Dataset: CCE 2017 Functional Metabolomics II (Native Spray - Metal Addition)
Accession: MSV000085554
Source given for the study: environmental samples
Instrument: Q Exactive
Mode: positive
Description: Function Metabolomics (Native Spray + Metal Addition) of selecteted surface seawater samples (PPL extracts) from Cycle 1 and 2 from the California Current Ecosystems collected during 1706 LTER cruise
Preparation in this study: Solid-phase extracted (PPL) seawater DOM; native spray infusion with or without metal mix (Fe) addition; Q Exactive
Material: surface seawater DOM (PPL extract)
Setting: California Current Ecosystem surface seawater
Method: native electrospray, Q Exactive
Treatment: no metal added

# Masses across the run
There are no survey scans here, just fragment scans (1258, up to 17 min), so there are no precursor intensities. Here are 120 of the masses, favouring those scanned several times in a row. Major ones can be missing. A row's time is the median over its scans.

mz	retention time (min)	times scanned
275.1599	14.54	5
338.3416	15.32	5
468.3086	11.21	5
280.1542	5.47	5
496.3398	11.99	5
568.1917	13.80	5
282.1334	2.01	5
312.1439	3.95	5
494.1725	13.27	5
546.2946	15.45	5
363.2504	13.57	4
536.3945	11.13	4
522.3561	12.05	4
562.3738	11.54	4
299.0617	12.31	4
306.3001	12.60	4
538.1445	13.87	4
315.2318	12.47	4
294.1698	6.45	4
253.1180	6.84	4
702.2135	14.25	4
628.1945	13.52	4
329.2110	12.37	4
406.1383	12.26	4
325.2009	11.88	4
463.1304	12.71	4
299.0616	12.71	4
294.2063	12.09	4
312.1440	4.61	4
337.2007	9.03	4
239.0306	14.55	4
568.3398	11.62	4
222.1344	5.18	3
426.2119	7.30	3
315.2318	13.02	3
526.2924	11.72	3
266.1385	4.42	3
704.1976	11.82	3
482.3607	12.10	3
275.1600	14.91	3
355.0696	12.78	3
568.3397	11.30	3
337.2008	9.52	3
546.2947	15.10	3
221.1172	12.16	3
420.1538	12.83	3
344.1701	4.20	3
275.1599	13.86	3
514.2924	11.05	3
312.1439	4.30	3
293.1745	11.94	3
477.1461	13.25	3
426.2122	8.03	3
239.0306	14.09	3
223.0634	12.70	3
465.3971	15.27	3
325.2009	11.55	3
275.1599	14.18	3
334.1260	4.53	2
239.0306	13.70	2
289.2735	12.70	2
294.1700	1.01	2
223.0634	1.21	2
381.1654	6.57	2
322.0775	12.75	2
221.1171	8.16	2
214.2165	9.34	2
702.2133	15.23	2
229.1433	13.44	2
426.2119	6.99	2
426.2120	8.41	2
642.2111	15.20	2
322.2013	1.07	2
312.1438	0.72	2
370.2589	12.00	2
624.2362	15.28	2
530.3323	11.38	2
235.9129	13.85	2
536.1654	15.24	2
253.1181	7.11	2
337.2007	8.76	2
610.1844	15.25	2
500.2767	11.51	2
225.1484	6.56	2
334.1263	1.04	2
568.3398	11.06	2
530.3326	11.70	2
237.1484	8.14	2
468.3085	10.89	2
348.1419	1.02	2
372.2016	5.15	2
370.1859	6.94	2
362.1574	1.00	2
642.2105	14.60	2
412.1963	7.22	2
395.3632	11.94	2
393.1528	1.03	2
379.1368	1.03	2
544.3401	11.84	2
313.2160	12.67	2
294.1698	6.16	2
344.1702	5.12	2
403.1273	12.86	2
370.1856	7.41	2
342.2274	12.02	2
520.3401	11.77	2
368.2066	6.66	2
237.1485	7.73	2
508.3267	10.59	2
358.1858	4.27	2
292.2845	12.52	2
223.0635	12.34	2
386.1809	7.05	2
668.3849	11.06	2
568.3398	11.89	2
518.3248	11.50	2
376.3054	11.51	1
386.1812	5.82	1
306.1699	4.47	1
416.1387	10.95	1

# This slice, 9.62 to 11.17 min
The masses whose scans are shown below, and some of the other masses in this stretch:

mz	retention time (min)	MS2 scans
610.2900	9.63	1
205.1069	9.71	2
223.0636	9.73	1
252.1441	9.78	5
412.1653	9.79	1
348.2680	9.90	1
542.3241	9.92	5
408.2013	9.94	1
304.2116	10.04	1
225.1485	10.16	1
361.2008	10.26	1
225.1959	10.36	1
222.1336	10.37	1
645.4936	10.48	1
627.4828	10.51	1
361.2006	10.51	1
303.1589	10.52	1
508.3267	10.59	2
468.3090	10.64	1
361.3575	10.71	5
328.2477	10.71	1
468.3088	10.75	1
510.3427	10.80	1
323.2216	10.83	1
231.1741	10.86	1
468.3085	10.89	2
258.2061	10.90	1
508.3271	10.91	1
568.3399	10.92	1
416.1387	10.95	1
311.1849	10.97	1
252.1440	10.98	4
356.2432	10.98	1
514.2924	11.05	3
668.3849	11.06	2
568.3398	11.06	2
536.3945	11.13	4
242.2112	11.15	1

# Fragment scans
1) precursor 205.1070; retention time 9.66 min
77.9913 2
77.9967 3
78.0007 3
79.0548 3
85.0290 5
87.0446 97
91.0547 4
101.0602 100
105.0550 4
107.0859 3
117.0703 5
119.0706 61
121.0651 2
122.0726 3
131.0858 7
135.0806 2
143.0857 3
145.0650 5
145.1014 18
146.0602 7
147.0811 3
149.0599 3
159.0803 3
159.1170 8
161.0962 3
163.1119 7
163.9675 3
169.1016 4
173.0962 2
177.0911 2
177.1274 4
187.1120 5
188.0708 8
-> Ion C9H17O5+, likely [M+H]+ of C9H16O5; structure open. Confidence 0.95.
Peak formulas, by exact mass: 85.0290 = C4H5O2+ | 87.0446 = C4H7O2+ | 101.0602 = C5H9O2+ | 105.0550 = C4H9O3+ | 119.0706 = C5H11O3+ loss of C4H6O2

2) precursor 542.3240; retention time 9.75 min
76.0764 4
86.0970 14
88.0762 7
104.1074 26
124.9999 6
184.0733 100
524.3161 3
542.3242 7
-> Level 3: LPC 20:5 | C28H48NO7P | [M+H]+.
Peak formulas, by exact mass: 76.0764 = C3H10NO+ | 86.0970 = C5H12N+ | 88.0762 = C4H10NO+ | 104.1074 = C5H14NO+ | 124.9999 = C2H6O4P+ | 184.0733 = C5H15NO4P+ | 542.3242 = C28H49NO7P+ (precursor)

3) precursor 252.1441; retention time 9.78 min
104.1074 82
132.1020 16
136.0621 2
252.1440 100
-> Ion C10H22NO6+, likely [M]+ of C10H22NO6; structure open. Confidence 0.80.
Peak formulas, by exact mass: 104.1074 = C5H14NO+ | 132.1020 = C6H14NO2+ | 252.1440 = C10H22NO6+ (precursor)
Ranked candidates for C10H22NO6 [M]+: C[N+](C)(C)CCOC(=O)C(O)C(O)C(O)CO (in silico): 20% | not listed: 80%

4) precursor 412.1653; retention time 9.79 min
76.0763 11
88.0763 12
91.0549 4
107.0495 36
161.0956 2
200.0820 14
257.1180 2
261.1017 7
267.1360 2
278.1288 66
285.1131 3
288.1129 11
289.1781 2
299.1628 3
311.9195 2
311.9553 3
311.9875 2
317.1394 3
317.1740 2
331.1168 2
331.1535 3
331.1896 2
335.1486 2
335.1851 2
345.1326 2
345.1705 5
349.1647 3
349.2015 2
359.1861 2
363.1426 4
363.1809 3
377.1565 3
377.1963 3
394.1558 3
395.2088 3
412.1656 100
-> C25H21N3O3, [M+H]+: Coelenteramide or an isomer (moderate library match). O=C(Cc1ccc(O)cc1)Nc1ncc(-c2ccc(O)cc2)nc1Cc1ccccc1. Class: Benzenoids > Benzene and substituted derivatives.
Peak formulas, by exact mass: 91.0549 = C7H7+ | 107.0495 = C7H7O+ | 200.0820 = C11H10N3O+ | 278.1288 = C17H16N3O+ | 288.1129 = C18H14N3O+ | 394.1558 = C25H20N3O2+ loss of H2O | 412.1656 = C25H22N3O3+ (precursor)

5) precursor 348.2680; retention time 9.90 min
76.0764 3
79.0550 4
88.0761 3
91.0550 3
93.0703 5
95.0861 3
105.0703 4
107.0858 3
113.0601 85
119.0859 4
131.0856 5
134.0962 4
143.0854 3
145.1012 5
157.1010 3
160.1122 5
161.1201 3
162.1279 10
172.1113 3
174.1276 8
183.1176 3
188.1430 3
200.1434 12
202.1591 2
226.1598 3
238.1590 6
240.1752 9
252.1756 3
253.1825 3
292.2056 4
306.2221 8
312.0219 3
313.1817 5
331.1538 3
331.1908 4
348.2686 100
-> Low-mass fragments fit 174.1276 C12H16N+, 162.1279 C11H16N+, 160.1122 C11H14N+, 145.1012 C11H13+, 131.0856 C10H11+, 113.0601 C6H9O2+, 105.0703 C8H9+, 93.0703 C7H9+. No formula scored well. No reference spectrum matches.

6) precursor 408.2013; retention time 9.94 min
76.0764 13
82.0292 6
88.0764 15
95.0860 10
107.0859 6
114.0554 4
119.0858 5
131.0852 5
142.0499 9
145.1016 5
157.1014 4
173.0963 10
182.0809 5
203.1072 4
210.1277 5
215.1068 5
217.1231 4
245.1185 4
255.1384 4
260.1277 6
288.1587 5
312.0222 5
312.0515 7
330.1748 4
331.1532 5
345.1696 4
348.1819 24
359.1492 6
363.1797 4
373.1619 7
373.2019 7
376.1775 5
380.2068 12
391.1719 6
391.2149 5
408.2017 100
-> Ion formula probably C21H30NO7+. Confidence 0.86.
Peak formulas, by exact mass: 76.0764 = C3H10NO+ | 82.0292 = C4H4NO+ | 88.0764 = C4H10NO+ | 95.0860 = C7H11+ | 107.0859 = C8H11+ | 114.0554 = C5H8NO2+ | 119.0858 = C9H11+ | 131.0852 = C10H11+ | 142.0499 = C6H8NO3+ | 145.1016 = C11H13+ | 157.1014 = C12H13+ | 173.0963 = C12H13O+ | 182.0809 = C9H12NO3+ | 203.1072 = C13H15O2+ | 210.1277 = C15H16N+ | 215.1068 = C14H15O2+ | 217.1231 = C14H17O2+ | 245.1185 = C15H17O3+ | 255.1384 = C17H19O2+ | 345.1696 = C20H25O5+ loss of CH5NO2 | 348.1819 = C19H26NO5+ loss of C2H4O2 | 359.1492 = C20H23O6+ | 376.1775 = C20H26NO6+ loss of CH4O | 380.2068 = C20H30NO6+ loss of CO | 408.2017 = C21H30NO7+ (precursor)

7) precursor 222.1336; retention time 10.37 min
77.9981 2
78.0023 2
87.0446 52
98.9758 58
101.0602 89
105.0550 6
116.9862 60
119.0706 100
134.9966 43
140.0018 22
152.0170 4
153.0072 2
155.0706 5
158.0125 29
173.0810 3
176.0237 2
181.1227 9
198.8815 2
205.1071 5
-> Ion formula C9H20NO5+; adduct and structure open. Another ion of the same compound would help confirm this. Confidence 0.98.
Peak formulas, by exact mass: 87.0446 = C4H7O2+ | 101.0602 = C5H9O2+ | 105.0550 = C4H9O3+ | 119.0706 = C5H11O3+ | 155.0706 = C8H11O3+ | 205.1071 = C9H17O5+ loss of NH3

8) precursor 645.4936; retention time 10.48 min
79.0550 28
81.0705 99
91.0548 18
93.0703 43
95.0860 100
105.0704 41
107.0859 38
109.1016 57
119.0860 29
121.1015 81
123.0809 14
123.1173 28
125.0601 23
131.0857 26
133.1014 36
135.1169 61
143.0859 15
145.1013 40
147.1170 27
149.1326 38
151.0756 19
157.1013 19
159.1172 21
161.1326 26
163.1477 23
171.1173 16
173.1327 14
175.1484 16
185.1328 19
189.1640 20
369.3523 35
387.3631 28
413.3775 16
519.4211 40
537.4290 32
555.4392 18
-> Ion formula probably C36H69O9+. Another ion of the same compound would help confirm this. Confidence 0.79.
Peak formulas, by exact mass: 79.0550 = C6H7+ | 81.0705 = C6H9+ | 91.0548 = C7H7+ | 93.0703 = C7H9+ | 95.0860 = C7H11+ | 105.0704 = C8H9+ | 107.0859 = C8H11+ | 109.1016 = C8H13+ | 119.0860 = C9H11+ | 121.1015 = C9H13+ | 123.0809 = C8H11O+ | 123.1173 = C9H15+ | 125.0601 = C7H9O2+ | 131.0857 = C10H11+ | 133.1014 = C10H13+ | 135.1169 = C10H15+ | 143.0859 = C11H11+ | 145.1013 = C11H13+ | 147.1170 = C11H15+ | 149.1326 = C11H17+ | 151.0756 = C9H11O2+ | 157.1013 = C12H13+ | 159.1172 = C12H15+ | 161.1326 = C12H17+ | 171.1173 = C13H15+ | 173.1327 = C13H17+ | 175.1484 = C13H19+ | 185.1328 = C14H17+ | 189.1640 = C14H21+

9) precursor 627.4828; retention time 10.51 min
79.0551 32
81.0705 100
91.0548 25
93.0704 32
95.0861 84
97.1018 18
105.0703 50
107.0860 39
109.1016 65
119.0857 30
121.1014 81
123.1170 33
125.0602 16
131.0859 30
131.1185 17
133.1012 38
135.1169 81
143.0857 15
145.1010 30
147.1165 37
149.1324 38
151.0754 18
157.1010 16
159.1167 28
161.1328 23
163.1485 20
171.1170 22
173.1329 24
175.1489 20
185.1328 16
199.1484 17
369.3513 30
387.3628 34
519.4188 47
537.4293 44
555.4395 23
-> Ion C36H67O8+, likely [M+H]+ of C36H66O8; structure open. Confidence 0.84.
Peak formulas, by exact mass: 79.0551 = C6H7+ | 81.0705 = C6H9+ | 91.0548 = C7H7+ | 93.0704 = C7H9+ | 95.0861 = C7H11+ | 97.1018 = C7H13+ | 105.0703 = C8H9+ | 107.0860 = C8H11+ | 109.1016 = C8H13+ | 119.0857 = C9H11+ | 121.1014 = C9H13+ | 123.1170 = C9H15+ | 125.0602 = C7H9O2+ | 131.0859 = C10H11+ | 133.1012 = C10H13+ | 135.1169 = C10H15+ | 143.0857 = C11H11+ | 145.1010 = C11H13+ | 147.1165 = C11H15+ | 149.1324 = C11H17+ | 151.0754 = C9H11O2+ | 157.1010 = C12H13+ | 159.1167 = C12H15+ | 161.1328 = C12H17+ | 163.1485 = C12H19+ | 171.1170 = C13H15+ | 173.1329 = C13H17+ | 175.1489 = C13H19+ | 185.1328 = C14H17+ | 199.1484 = C15H19+ | 387.3628 = C27H47O+

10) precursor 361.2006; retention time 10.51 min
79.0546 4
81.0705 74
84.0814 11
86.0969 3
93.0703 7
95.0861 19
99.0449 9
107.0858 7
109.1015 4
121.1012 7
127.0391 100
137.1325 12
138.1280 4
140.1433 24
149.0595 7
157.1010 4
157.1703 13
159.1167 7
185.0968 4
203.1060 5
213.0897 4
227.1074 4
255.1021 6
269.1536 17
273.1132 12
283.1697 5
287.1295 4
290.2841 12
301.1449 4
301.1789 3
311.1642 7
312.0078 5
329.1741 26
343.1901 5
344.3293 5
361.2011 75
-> Low-mass fragments fit 159.1167 C12H15+, 157.1703 C9H21N2+, 140.1433 C9H18N+, 137.1325 C10H17+, 121.1012 C9H13+, 107.0858 C8H11+, 99.0449 C5H7O2+, 95.0861 C7H11+, 93.0703 C7H9+, 84.0814 C5H10N+, 81.0705 C6H9+. No formula scored well. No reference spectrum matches.

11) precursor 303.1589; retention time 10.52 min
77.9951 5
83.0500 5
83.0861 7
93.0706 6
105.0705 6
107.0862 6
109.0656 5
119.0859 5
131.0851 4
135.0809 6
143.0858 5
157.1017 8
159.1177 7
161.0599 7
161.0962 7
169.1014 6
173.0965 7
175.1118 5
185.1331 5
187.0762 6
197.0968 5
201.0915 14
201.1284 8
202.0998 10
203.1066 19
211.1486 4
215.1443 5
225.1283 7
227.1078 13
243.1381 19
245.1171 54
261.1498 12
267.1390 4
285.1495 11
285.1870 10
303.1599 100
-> Ion formula C18H23O4+; adduct and structure open. Confidence 1.00.
Peak formulas, by exact mass: 83.0500 = C5H7O+ | 83.0861 = C6H11+ | 93.0706 = C7H9+ | 105.0705 = C8H9+ | 107.0862 = C8H11+ | 109.0656 = C7H9O+ | 119.0859 = C9H11+ | 131.0851 = C10H11+ | 135.0809 = C9H11O+ | 143.0858 = C11H11+ | 157.1017 = C12H13+ | 159.1177 = C12H15+ | 161.0599 = C10H9O2+ | 161.0962 = C11H13O+ | 169.1014 = C13H13+ | 173.0965 = C12H13O+ | 175.1118 = C12H15O+ | 185.1331 = C14H17+ | 187.0762 = C12H11O2+ | 197.0968 = C14H13O+ | 201.0915 = C13H13O2+ | 201.1284 = C14H17O+ | 202.0998 = C13H14O2+• | 203.1066 = C13H15O2+ | 211.1486 = C16H19+ loss of C2H4O4 | 215.1443 = C15H19O+ loss of C3H4O3 | 225.1283 = C16H17O+ loss of C2H6O3 | 227.1078 = C15H15O2+ loss of C3H8O2 | 243.1381 = C16H19O2+ loss of C2H4O2 | 245.1171 = C15H17O3+ loss of C3H6O | 261.1498 = C16H21O3+ loss of C2H2O | 267.1390 = C18H19O2+ loss of 2 H2O | 285.1495 = C18H21O3+ loss of H2O | 303.1599 = C18H23O4+ (precursor)

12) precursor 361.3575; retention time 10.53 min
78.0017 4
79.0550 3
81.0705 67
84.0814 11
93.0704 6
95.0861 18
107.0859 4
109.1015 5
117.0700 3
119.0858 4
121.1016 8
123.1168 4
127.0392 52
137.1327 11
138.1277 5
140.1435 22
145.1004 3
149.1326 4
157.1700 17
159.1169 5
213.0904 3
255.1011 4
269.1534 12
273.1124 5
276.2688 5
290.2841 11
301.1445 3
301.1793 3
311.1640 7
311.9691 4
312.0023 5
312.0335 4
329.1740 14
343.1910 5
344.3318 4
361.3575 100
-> Ion C24H45N2+, likely [M+H]+ of C24H44N2; structure open. Confidence 0.87.
Peak formulas, by exact mass: 79.0550 = C6H7+ | 81.0705 = C6H9+ | 84.0814 = C5H10N+ | 93.0704 = C7H9+ | 95.0861 = C7H11+ | 107.0859 = C8H11+ | 109.1015 = C8H13+ | 117.0700 = C9H9+ | 119.0858 = C9H11+ | 121.1016 = C9H13+ | 123.1168 = C9H15+ | 137.1327 = C10H17+ | 138.1277 = C9H16N+ | 140.1435 = C9H18N+ | 149.1326 = C11H17+ | 157.1700 = C9H21N2+ | 159.1169 = C12H15+ | 276.2688 = C19H34N+ loss of C5H11N | 290.2841 = C20H36N+ loss of C4H9N | 344.3318 = C24H42N+ loss of NH3 | 361.3575 = C24H45N2+ (precursor)

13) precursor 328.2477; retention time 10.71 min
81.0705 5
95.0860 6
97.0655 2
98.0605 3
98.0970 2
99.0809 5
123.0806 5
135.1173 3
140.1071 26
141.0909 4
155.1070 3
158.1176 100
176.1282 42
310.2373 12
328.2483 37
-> Level 3: C18H33NO4 | [M+H]+ | CC(C)CC1NC(=O)CCCCCCCC(C)OC(=O)CC1O or isomer.
Peak formulas, by exact mass: 123.0806 = C8H11O+ | 135.1173 = C10H15+ | 140.1071 = C8H14NO+ | 158.1176 = C8H16NO2+ | 176.1282 = C8H18NO3+ | 328.2483 = C18H34NO4+ (precursor)

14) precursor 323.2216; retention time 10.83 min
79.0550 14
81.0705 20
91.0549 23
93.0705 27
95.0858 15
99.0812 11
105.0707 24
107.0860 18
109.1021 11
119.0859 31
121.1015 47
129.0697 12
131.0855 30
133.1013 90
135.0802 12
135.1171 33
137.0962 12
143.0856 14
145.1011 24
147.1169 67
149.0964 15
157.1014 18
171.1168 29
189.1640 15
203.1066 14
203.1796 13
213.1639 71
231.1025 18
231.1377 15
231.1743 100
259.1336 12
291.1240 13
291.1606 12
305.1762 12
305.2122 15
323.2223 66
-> Ion formula C19H31O4+; adduct and structure open. Confidence 1.00.
Peak formulas, by exact mass: 79.0550 = C6H7+ | 81.0705 = C6H9+ | 91.0549 = C7H7+ | 93.0705 = C7H9+ | 95.0858 = C7H11+ | 99.0812 = C6H11O+ | 105.0707 = C8H9+ | 107.0860 = C8H11+ | 109.1021 = C8H13+ | 119.0859 = C9H11+ | 121.1015 = C9H13+ | 129.0697 = C10H9+ | 131.0855 = C10H11+ | 133.1013 = C10H13+ | 135.0802 = C9H11O+ | 135.1171 = C10H15+ | 137.0962 = C9H13O+ | 143.0856 = C11H11+ | 145.1011 = C11H13+ | 147.1169 = C11H15+ | 149.0964 = C10H13O+ | 157.1014 = C12H13+ | 171.1168 = C13H15+ | 189.1640 = C14H21+ | 203.1796 = C15H23+ | 213.1639 = C16H21+ | 231.1743 = C16H23O+ loss of C3H8O3 | 305.2122 = C19H29O3+ loss of H2O | 323.2223 = C19H31O4+ (precursor)

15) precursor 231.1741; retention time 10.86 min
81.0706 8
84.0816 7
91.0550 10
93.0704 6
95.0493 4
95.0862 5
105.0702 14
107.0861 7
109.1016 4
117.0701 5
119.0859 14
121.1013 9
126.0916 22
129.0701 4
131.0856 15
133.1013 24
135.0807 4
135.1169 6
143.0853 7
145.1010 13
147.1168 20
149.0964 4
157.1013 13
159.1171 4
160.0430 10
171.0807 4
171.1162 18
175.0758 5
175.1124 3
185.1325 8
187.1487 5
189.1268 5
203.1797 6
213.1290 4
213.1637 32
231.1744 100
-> Precursor loses H2O to 213.1637, CO to 203.1797, C3H6 to 189.1268, C2H6O to 185.1325. Low-mass fragments fit 159.1171 C12H15+, 157.1013 C12H13+, 147.1168 C11H15+, 145.1010 C11H13+, 143.0853 C11H11+, 135.1169 C10H15+, 133.1013 C10H13+, 131.0856 C10H11+, 129.0701 C10H9+, 121.1013 C9H13+, 119.0859 C9H11+, 117.0701 C9H9+, 109.1016 C8H13+, 107.0861 C8H11+, 105.0702 C8H9+, 95.0862 C7H11+, 93.0704 C7H9+, 91.0550 C7H7+, 81.0706 C6H9+. Possible markers: 91.0550 (benzyl or tropylium). No formula scored well. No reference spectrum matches.

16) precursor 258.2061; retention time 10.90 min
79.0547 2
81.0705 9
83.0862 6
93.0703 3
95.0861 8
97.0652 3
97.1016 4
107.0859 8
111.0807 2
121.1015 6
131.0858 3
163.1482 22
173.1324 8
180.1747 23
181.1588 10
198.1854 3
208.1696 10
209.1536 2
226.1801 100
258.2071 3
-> Ion formula C14H28NO3+; adduct and structure open. Confidence 1.00. Likely class: Fatty Acyls.
Peak formulas, by exact mass: 81.0705 = C6H9+ | 83.0862 = C6H11+ | 95.0861 = C7H11+ | 107.0859 = C8H11+ | 121.1015 = C9H13+ | 163.1482 = C12H19+ | 173.1324 = C13H17+ | 180.1747 = C12H22N+ loss of C2H6O3 | 181.1588 = C12H21O+ loss of C2H7NO2 | 208.1696 = C13H22NO+ | 226.1801 = C13H24NO2+ loss of CH4O | 258.2071 = C14H28NO3+ (precursor)

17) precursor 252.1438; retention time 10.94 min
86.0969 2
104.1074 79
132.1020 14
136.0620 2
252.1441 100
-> Ion formula probably C10H22NO6+. May be an in-source fragment. Confidence 0.80.
Peak formulas, by exact mass: 104.1074 = C5H14NO+ | 132.1020 = C6H14NO2+ | 252.1441 = C10H22NO6+ (precursor)

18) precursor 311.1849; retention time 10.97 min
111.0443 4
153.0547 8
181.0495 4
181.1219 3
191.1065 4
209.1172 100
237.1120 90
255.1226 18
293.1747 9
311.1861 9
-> Ion formula probably C17H27O5+. Confidence 0.83.
Peak formulas, by exact mass: 153.0547 = C8H9O3+ | 181.0495 = C9H9O4+ | 209.1172 = C12H17O3+ | 237.1120 = C13H17O4+ loss of C4H10O | 255.1226 = C13H19O5+ loss of C4H8 | 293.1747 = C17H25O4+ loss of H2O | 311.1861 = C17H27O5+ (precursor)

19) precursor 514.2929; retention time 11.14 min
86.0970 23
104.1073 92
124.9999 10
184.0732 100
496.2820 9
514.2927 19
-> lysophosphatidylcholine; LPC 18:5; C26H44NO7P; [M+H]+.
Peak formulas, by exact mass: 86.0970 = C5H12N+ | 104.1073 = C5H14NO+ | 124.9999 = C2H6O4P+ | 184.0732 = C5H15NO4P+ | 496.2820 = C26H43NO6P+ loss of H2O | 514.2927 = C26H45NO7P+ (precursor)

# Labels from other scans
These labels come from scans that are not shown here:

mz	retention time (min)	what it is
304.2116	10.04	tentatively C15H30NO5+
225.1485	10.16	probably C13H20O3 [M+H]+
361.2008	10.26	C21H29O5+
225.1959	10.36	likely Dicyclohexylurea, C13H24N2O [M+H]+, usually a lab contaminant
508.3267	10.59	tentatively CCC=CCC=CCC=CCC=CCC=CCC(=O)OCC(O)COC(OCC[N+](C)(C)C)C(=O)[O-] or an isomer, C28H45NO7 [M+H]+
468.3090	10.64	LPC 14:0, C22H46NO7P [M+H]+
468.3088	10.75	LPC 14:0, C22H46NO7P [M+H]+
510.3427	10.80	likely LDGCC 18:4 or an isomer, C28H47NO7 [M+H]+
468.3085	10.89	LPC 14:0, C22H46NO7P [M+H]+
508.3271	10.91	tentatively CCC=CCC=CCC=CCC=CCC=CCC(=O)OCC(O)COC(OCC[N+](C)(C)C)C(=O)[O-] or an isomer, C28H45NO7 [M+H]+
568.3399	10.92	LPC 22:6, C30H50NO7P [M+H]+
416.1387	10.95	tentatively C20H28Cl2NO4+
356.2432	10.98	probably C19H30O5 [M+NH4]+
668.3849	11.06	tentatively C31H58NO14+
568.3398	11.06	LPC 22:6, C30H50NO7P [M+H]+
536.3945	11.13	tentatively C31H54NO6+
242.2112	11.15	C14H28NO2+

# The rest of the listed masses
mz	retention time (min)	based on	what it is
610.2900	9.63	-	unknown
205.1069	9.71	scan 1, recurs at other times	probably C9H16O5 [M+H]+ (perhaps background, or a peak's tail)
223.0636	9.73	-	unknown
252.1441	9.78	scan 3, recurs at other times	probably C10H22NO6 [M]+ (perhaps background, or a peak's tail)
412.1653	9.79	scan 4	tentatively Coelenteramide or an isomer, C25H21N3O3 [M+H]+
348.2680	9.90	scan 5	unknown
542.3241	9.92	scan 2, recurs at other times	LPC 20:5, C28H48NO7P [M+H]+ (perhaps background, or a peak's tail)
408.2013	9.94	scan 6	tentatively C21H30NO7+
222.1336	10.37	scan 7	probably C9H20NO5+
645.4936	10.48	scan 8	tentatively C36H69O9+
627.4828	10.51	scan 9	probably C36H66O8 [M+H]+
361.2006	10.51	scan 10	unknown
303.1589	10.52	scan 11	C18H23O4+
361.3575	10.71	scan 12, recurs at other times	probably C24H44N2 [M+H]+ (perhaps background, or a peak's tail)
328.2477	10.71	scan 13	tentatively CC(C)CC1NC(=O)CCCCCCCC(C)OC(=O)CC1O or an isomer, C18H33NO4 [M+H]+
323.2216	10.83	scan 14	C19H31O4+
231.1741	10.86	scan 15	unknown
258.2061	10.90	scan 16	C14H28NO3+
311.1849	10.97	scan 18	tentatively C17H27O5+
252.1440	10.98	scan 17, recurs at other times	tentatively C10H22NO6+ (perhaps background, or a peak's tail)
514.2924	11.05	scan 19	LPC 18:5, C26H44NO7P [M+H]+